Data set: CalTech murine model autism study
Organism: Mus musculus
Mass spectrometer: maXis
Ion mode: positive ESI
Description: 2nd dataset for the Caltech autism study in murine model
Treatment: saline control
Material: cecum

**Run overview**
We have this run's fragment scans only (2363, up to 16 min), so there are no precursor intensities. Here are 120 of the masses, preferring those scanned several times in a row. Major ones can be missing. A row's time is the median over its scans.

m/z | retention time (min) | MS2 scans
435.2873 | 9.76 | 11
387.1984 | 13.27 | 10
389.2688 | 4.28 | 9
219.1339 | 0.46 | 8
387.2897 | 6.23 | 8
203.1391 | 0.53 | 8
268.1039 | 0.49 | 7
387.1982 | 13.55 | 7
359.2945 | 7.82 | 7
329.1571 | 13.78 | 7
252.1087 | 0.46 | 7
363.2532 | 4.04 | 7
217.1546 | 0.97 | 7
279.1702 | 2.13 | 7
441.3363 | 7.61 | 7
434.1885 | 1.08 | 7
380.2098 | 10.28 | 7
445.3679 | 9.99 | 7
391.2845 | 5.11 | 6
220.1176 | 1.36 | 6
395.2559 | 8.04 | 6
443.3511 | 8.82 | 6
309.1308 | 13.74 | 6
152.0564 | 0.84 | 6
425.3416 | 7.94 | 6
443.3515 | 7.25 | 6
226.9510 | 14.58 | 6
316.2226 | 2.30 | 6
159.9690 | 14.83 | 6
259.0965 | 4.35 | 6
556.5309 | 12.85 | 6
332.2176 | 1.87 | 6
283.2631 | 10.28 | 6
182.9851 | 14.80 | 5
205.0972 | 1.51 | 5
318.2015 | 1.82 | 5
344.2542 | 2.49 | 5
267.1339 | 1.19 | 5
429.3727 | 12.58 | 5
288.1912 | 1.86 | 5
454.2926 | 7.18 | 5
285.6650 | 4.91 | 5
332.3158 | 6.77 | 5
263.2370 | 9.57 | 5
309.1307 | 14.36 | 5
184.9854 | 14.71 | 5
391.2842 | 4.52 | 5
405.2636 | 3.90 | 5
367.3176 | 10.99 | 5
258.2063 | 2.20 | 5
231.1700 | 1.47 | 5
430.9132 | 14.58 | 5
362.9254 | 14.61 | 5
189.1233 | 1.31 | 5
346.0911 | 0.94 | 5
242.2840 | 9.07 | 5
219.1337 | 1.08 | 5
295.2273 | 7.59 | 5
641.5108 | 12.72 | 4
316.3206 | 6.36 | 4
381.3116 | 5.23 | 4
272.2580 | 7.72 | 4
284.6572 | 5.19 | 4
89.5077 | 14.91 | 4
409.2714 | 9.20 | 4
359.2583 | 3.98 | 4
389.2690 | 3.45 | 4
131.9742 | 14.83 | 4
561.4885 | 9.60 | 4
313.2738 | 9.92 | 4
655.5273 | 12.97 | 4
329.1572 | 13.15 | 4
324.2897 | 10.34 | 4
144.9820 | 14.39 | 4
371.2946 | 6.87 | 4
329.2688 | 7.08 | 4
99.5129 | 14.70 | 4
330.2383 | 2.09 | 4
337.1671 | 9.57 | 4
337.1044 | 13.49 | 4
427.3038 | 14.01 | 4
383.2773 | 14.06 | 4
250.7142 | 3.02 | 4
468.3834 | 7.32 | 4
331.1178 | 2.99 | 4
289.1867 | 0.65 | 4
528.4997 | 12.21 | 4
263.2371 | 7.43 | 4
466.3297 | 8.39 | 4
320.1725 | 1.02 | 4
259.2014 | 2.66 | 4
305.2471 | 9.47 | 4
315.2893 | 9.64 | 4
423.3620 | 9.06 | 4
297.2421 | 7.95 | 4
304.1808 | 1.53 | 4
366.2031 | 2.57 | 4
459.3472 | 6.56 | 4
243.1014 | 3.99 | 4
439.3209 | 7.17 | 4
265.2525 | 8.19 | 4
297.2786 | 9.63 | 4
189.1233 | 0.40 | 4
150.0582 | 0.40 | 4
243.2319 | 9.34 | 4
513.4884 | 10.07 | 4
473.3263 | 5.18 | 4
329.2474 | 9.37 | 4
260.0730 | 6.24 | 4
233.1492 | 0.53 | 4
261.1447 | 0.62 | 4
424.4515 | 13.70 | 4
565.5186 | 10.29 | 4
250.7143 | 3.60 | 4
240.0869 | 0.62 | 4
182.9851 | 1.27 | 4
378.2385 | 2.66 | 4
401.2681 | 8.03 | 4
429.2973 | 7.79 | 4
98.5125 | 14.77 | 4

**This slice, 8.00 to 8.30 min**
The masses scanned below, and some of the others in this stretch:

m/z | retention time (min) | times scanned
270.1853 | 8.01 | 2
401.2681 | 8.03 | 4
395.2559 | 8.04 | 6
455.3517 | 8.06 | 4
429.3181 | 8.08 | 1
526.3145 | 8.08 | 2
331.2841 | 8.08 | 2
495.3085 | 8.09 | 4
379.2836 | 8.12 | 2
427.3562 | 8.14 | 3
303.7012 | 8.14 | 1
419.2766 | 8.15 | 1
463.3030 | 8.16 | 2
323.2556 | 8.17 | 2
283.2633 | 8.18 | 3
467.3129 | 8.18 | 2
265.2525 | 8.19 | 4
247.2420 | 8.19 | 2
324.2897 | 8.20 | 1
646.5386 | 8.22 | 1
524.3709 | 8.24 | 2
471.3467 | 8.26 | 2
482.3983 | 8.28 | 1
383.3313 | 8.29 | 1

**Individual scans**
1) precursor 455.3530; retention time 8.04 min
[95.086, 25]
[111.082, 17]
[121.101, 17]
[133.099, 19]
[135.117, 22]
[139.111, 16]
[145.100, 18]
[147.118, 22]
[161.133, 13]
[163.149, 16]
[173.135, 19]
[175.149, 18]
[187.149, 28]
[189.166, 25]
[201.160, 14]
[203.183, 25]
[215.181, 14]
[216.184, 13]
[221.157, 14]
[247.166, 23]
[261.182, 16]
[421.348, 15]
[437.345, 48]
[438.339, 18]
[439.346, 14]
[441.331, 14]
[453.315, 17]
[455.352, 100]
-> Composition C30H47O3+; not identified further.

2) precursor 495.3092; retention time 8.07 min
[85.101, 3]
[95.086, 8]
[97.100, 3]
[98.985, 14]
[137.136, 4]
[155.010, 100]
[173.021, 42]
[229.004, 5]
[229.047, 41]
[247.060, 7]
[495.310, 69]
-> Probably LPG O-18:2, C24H47O8P, as [M+H]+.
Assigned peaks: 95.086 C7H11+; 98.985 H4O4P+; 155.010 C3H8O5P+; 173.021 C3H10O6P+; 229.047 C6H14O7P+; 495.310 C24H48O8P+ precursor

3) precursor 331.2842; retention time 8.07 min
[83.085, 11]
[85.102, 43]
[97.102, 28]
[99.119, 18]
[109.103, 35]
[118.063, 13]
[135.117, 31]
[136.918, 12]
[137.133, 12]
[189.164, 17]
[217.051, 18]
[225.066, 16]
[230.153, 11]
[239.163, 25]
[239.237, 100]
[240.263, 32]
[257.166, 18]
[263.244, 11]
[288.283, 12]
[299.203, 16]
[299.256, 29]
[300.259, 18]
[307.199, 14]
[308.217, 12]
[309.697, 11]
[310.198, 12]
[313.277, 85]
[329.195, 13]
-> Ion C19H39O4+, likely [M+H]+ of C19H38O4; structure open.

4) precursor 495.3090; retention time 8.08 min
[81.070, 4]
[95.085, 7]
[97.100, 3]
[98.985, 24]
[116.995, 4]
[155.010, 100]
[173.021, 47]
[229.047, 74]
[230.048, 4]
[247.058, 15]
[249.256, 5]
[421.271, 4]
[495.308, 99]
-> Probably LPG O-18:2, C24H47O8P, as [M+H]+.
Assigned peaks: 95.085 C7H11+; 98.985 H4O4P+; 155.010 C3H8O5P+; 173.021 C3H10O6P+; 229.047 C6H14O7P+; 247.058 C6H16O8P+; 421.271 C21H42O6P+ (C3H6O2 lost); 495.308 C24H48O8P+ precursor

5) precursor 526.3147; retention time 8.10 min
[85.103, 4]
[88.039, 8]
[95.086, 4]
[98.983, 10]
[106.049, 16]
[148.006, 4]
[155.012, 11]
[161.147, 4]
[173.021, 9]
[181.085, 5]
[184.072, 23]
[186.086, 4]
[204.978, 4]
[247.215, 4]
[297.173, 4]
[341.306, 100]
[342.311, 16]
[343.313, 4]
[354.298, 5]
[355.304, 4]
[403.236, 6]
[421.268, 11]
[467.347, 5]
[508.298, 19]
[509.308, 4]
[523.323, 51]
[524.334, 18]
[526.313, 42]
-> Composition C24H49NO9P+; not identified further.

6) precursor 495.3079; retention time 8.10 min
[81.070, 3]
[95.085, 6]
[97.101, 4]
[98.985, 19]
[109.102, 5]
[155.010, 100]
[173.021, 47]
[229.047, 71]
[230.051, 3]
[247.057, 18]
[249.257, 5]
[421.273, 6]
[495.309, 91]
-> Probably LPG O-18:2, C24H47O8P, as [M+H]+.
Assigned peaks: 95.085 C7H11+; 98.985 H4O4P+; 155.010 C3H8O5P+; 173.021 C3H10O6P+; 229.047 C6H14O7P+; 247.057 C6H16O8P+; 249.257 C18H33+; 421.273 C21H42O6P+ (C3H6O2 lost)

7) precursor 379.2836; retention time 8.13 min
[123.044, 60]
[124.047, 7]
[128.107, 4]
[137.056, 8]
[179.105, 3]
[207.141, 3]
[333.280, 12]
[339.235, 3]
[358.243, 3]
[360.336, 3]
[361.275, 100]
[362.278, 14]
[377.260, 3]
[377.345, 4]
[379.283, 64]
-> Composition C23H39O4+; not identified further. A better scan would help confirm this.

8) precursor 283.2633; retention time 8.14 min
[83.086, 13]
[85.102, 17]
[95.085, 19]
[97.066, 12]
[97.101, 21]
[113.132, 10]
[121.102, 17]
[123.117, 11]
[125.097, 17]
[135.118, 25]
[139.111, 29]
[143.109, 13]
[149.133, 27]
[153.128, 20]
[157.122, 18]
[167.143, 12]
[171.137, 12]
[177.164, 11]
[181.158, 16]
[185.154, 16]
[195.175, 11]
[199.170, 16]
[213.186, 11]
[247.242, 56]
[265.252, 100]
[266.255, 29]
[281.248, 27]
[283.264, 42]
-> Composition C18H35O2+; not identified further.
Assigned peaks: 83.086 C6H11+; 85.102 C6H13+; 95.085 C7H11+; 97.066 C6H9O+; 97.101 C7H13+; 113.132 C8H17+; 121.102 C9H13+; 123.117 C9H15+; 139.111 C9H15O+; 149.133 C11H17+; 153.128 C10H17O+; 157.122 C9H17O2+; 167.143 C11H19O+; 171.137 C10H19O2+; 181.158 C12H21O+; 185.154 C11H21O2+ (C7H14 lost); 195.175 C13H23O+ (C5H12O lost); 199.170 C12H23O2+ (C6H12 lost); 247.242 C18H31+ (2 H2O lost); 265.252 C18H33O+ (H2O lost); 283.264 C18H35O2+ precursor

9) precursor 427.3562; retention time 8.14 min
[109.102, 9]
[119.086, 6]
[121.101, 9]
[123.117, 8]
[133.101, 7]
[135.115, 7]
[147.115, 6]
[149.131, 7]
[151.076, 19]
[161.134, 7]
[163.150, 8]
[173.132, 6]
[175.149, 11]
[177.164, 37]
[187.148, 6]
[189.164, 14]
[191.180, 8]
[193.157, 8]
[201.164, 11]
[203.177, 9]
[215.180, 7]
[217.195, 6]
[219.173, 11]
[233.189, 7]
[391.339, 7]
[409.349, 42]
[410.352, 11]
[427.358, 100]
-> Composition C29H47O2+; not identified further. A better scan would help confirm this.

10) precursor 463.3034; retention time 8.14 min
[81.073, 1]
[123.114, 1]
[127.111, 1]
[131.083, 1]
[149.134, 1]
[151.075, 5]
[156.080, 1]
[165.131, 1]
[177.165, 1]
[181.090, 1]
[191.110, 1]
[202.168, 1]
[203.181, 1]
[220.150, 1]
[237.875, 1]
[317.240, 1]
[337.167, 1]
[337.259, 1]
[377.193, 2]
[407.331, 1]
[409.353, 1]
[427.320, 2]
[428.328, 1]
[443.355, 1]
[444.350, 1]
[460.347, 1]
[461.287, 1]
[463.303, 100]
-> By mass alone: 156.080 C11H10N+, 151.075 C9H11O2+.

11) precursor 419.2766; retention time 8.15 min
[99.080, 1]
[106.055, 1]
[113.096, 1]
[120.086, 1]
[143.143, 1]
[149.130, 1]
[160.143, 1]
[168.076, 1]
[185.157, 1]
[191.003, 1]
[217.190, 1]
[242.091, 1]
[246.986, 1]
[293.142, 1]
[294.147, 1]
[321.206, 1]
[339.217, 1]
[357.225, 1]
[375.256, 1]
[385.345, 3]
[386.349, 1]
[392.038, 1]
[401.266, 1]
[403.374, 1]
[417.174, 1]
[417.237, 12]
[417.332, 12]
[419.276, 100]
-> By mass alone: 143.143 C9H19O+, 113.096 C7H13O+.

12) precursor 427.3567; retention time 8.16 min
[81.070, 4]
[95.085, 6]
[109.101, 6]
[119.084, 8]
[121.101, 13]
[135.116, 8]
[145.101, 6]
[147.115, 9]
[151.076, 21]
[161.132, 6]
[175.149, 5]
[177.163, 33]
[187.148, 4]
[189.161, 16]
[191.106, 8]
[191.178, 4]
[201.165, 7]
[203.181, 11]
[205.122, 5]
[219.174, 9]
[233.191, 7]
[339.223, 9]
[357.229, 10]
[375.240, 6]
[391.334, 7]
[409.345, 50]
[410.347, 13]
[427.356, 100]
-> Composition C29H47O2+; not identified further.
Assigned peaks: 81.070 C6H9+; 95.085 C7H11+; 109.101 C8H13+; 121.101 C9H13+; 135.116 C10H15+; 145.101 C11H13+; 151.076 C9H11O2+; 161.132 C12H17+; 177.163 C13H21+; 187.148 C14H19+; 191.106 C12H15O2+; 191.178 C14H23+; 205.122 C13H17O2+; 219.174 C15H23O+; 409.345 C29H45O+ (H2O lost); 427.356 C29H47O2+ precursor

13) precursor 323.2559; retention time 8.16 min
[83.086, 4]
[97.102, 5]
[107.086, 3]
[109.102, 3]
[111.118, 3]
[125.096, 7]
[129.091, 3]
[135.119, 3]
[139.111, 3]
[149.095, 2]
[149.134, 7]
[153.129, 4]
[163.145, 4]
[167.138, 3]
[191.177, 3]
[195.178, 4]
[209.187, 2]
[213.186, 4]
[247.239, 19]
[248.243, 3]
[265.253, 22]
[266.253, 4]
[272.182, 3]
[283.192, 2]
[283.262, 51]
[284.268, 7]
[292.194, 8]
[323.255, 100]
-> Tentative composition C18H36NaO3+.

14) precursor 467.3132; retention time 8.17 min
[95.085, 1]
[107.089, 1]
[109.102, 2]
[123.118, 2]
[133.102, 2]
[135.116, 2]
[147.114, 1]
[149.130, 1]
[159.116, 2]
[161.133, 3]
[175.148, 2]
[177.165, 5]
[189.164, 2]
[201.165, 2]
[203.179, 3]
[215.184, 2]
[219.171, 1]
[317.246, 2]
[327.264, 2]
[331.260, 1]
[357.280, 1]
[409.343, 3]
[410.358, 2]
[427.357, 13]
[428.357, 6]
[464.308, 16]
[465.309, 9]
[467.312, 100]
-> By mass alone: 161.133 C12H17+, 135.116 C10H15+, 95.085 C7H11+.

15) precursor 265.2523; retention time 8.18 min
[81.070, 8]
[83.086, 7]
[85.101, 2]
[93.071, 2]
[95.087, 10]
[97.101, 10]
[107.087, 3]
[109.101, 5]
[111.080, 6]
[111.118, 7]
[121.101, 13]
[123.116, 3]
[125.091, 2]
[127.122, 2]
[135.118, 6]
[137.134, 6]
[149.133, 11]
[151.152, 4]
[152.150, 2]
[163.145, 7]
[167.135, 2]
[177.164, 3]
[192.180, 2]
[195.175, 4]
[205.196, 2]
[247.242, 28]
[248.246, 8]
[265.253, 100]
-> Composition C18H33O+; not identified further.
Assigned peaks: 81.070 C6H9+; 83.086 C6H11+; 85.101 C6H13+; 97.101 C7H13+; 109.101 C8H13+; 111.080 C7H11O+; 121.101 C9H13+; 123.116 C9H15+; 149.133 C11H17+; 177.164 C13H21+ (C5H12O lost); 195.175 C13H23O+ (C5H10 lost); 247.242 C18H31+ (H2O lost); 265.253 C18H33O+ precursor

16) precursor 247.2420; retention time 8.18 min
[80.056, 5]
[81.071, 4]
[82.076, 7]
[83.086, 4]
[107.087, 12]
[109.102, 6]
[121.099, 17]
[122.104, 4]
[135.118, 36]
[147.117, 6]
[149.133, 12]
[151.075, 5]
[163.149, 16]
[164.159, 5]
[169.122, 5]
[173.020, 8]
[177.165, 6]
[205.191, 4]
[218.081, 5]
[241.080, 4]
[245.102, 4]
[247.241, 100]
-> Composition C18H31+; not identified further.

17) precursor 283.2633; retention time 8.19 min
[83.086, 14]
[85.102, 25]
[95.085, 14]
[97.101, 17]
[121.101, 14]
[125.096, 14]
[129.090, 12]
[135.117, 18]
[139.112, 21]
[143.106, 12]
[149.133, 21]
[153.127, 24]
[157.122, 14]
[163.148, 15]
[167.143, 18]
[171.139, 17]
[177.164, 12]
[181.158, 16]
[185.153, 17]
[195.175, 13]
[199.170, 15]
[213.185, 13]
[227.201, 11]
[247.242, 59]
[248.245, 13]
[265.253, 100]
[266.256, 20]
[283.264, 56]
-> Composition C18H35O2+; not identified further.
Assigned peaks: 83.086 C6H11+; 85.102 C6H13+; 95.085 C7H11+; 97.101 C7H13+; 121.101 C9H13+; 125.096 C8H13O+; 129.090 C7H13O2+; 135.117 C10H15+; 139.112 C9H15O+; 143.106 C8H15O2+; 149.133 C11H17+; 153.127 C10H17O+; 157.122 C9H17O2+; 167.143 C11H19O+; 171.139 C10H19O2+; 181.158 C12H21O+; 185.153 C11H21O2+ (C7H14 lost); 199.170 C12H23O2+ (C6H12 lost); 213.185 C13H25O2+ (C5H10 lost); 227.201 C14H27O2+ (C4H8 lost); 247.242 C18H31+ (2 H2O lost); 265.253 C18H33O+ (H2O lost); 283.264 C18H35O2+ precursor

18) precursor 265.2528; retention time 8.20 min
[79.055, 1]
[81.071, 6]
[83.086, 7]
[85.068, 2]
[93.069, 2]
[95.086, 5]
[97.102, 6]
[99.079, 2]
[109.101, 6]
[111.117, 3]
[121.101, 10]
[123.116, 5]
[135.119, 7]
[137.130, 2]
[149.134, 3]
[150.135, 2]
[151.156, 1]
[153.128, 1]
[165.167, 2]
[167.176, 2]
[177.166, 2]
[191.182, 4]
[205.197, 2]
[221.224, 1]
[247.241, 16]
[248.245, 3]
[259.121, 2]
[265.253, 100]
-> Composition C18H33O+; not identified further. A better scan would help confirm this.
Assigned peaks: 79.055 C6H7+; 83.086 C6H11+; 93.069 C7H9+; 95.086 C7H11+; 97.102 C7H13+; 99.079 C6H11O+; 109.101 C8H13+; 111.117 C8H15+; 121.101 C9H13+; 123.116 C9H15+; 153.128 C10H17O+; 247.241 C18H31+ (H2O lost); 265.253 C18H33O+ precursor

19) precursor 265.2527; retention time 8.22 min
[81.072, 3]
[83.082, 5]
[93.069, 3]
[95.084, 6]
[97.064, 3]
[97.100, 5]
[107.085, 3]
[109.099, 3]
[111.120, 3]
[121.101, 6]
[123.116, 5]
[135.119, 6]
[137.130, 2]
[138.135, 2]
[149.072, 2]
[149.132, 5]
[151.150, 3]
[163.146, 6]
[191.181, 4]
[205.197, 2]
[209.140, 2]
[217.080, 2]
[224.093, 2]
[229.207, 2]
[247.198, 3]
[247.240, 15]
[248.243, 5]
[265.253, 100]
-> Composition C18H33O+; not identified further. A better scan would help confirm this.

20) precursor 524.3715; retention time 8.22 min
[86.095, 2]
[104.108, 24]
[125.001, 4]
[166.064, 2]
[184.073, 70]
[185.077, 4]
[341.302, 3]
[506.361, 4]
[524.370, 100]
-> lysophosphatidylcholine; LPC 18:0; C26H54NO7P; [M+H]+. Branching and the place of the chain on the backbone are not determined.
Assigned peaks: 104.108 C5H14NO+; 125.001 C2H6O4P+; 184.073 C5H15NO4P+; 506.361 C26H53NO6P+ (H2O lost); 524.370 C26H55NO7P+ precursor

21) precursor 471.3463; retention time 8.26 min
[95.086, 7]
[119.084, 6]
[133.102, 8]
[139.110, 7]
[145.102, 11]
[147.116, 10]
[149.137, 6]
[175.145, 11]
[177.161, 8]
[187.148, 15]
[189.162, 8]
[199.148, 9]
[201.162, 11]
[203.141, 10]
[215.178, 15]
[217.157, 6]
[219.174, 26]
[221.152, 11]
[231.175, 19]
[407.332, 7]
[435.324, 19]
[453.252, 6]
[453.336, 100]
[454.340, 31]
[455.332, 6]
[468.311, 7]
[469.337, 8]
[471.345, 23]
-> Composition C30H47O4+; not identified further.
Assigned peaks: 95.086 C7H11+; 133.102 C10H13+; 147.116 C11H15+; 187.148 C14H19+; 199.148 C15H19+; 215.178 C16H23+; 219.174 C15H23O+; 453.336 C30H45O3+ (H2O lost); 471.345 C30H47O4+ precursor

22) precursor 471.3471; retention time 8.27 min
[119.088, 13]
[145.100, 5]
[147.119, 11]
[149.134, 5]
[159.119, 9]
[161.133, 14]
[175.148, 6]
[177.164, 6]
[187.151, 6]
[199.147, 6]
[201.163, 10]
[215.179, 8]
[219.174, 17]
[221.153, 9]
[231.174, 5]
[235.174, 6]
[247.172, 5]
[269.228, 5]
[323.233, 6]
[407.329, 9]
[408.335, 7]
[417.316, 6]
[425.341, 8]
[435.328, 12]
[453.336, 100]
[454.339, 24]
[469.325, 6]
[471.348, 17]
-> Composition C30H47O4+; not identified further.
Assigned peaks: 145.100 C11H13+; 175.148 C13H19+; 177.164 C13H21+; 201.163 C15H21+; 215.179 C16H23+; 219.174 C15H23O+; 221.153 C14H21O2+; 231.174 C16H23O+; 407.329 C29H43O+ (CH2O2 + H2O lost); 417.316 C30H41O+ (3 H2O lost); 425.341 C29H45O2+ (CH2O2 lost); 453.336 C30H45O3+ (H2O lost); 471.348 C30H47O4+ precursor
Structure candidates, most likely first: Gypsogenin, CC1(C)CCC2(C(=O)O)CCC3(C)C(=CCC4C5(C)CCC(O)C(C)(C=O)C5CCC43C)C2C1 as [M+H]+ 8%; Asiatic Acid, CC1CCC2(C(=O)O)CCC3(C)C(=CCC4C5(C)CC(O)C(O)C(C)(CO)C5CCC43C)C2C1C as [M+H-H2O]+ 5%; 23-Hydroxymangiferonic acid, CC(=CC(O)CC(C)C1CCC2(C)C3CCC4C(C)(C)C(=O)CCC45CC35CCC12C)C(=O)O as [M+H]+ 5%; something else 82%

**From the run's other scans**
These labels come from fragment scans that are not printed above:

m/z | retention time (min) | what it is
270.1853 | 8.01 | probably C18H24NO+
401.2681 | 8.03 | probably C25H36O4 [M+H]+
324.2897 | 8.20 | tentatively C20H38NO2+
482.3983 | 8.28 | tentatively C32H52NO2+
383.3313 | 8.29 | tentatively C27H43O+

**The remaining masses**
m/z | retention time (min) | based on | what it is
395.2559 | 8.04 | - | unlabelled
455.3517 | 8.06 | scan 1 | probably C30H47O3+
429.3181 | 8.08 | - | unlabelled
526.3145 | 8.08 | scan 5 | probably C24H49NO9P+
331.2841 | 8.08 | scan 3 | probably C19H38O4 [M+H]+
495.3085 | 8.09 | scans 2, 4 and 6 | likely LPG O-18:2, C24H47O8P [M+H]+
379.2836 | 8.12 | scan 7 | probably C23H39O4+
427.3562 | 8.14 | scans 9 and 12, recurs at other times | probably C29H47O2+ (perhaps background, or a peak's tail)
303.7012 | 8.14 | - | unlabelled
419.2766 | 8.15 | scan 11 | unlabelled
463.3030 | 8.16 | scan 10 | unlabelled
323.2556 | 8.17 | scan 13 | tentatively C18H36NaO3+
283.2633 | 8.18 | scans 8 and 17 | C18H35O2+
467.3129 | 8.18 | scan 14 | unlabelled
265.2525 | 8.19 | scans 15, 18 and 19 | C18H33O+
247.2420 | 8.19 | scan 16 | probably C18H31+
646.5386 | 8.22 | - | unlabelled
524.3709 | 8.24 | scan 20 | LPC 18:0, C26H54NO7P [M+H]+
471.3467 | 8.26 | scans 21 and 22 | C30H47O4+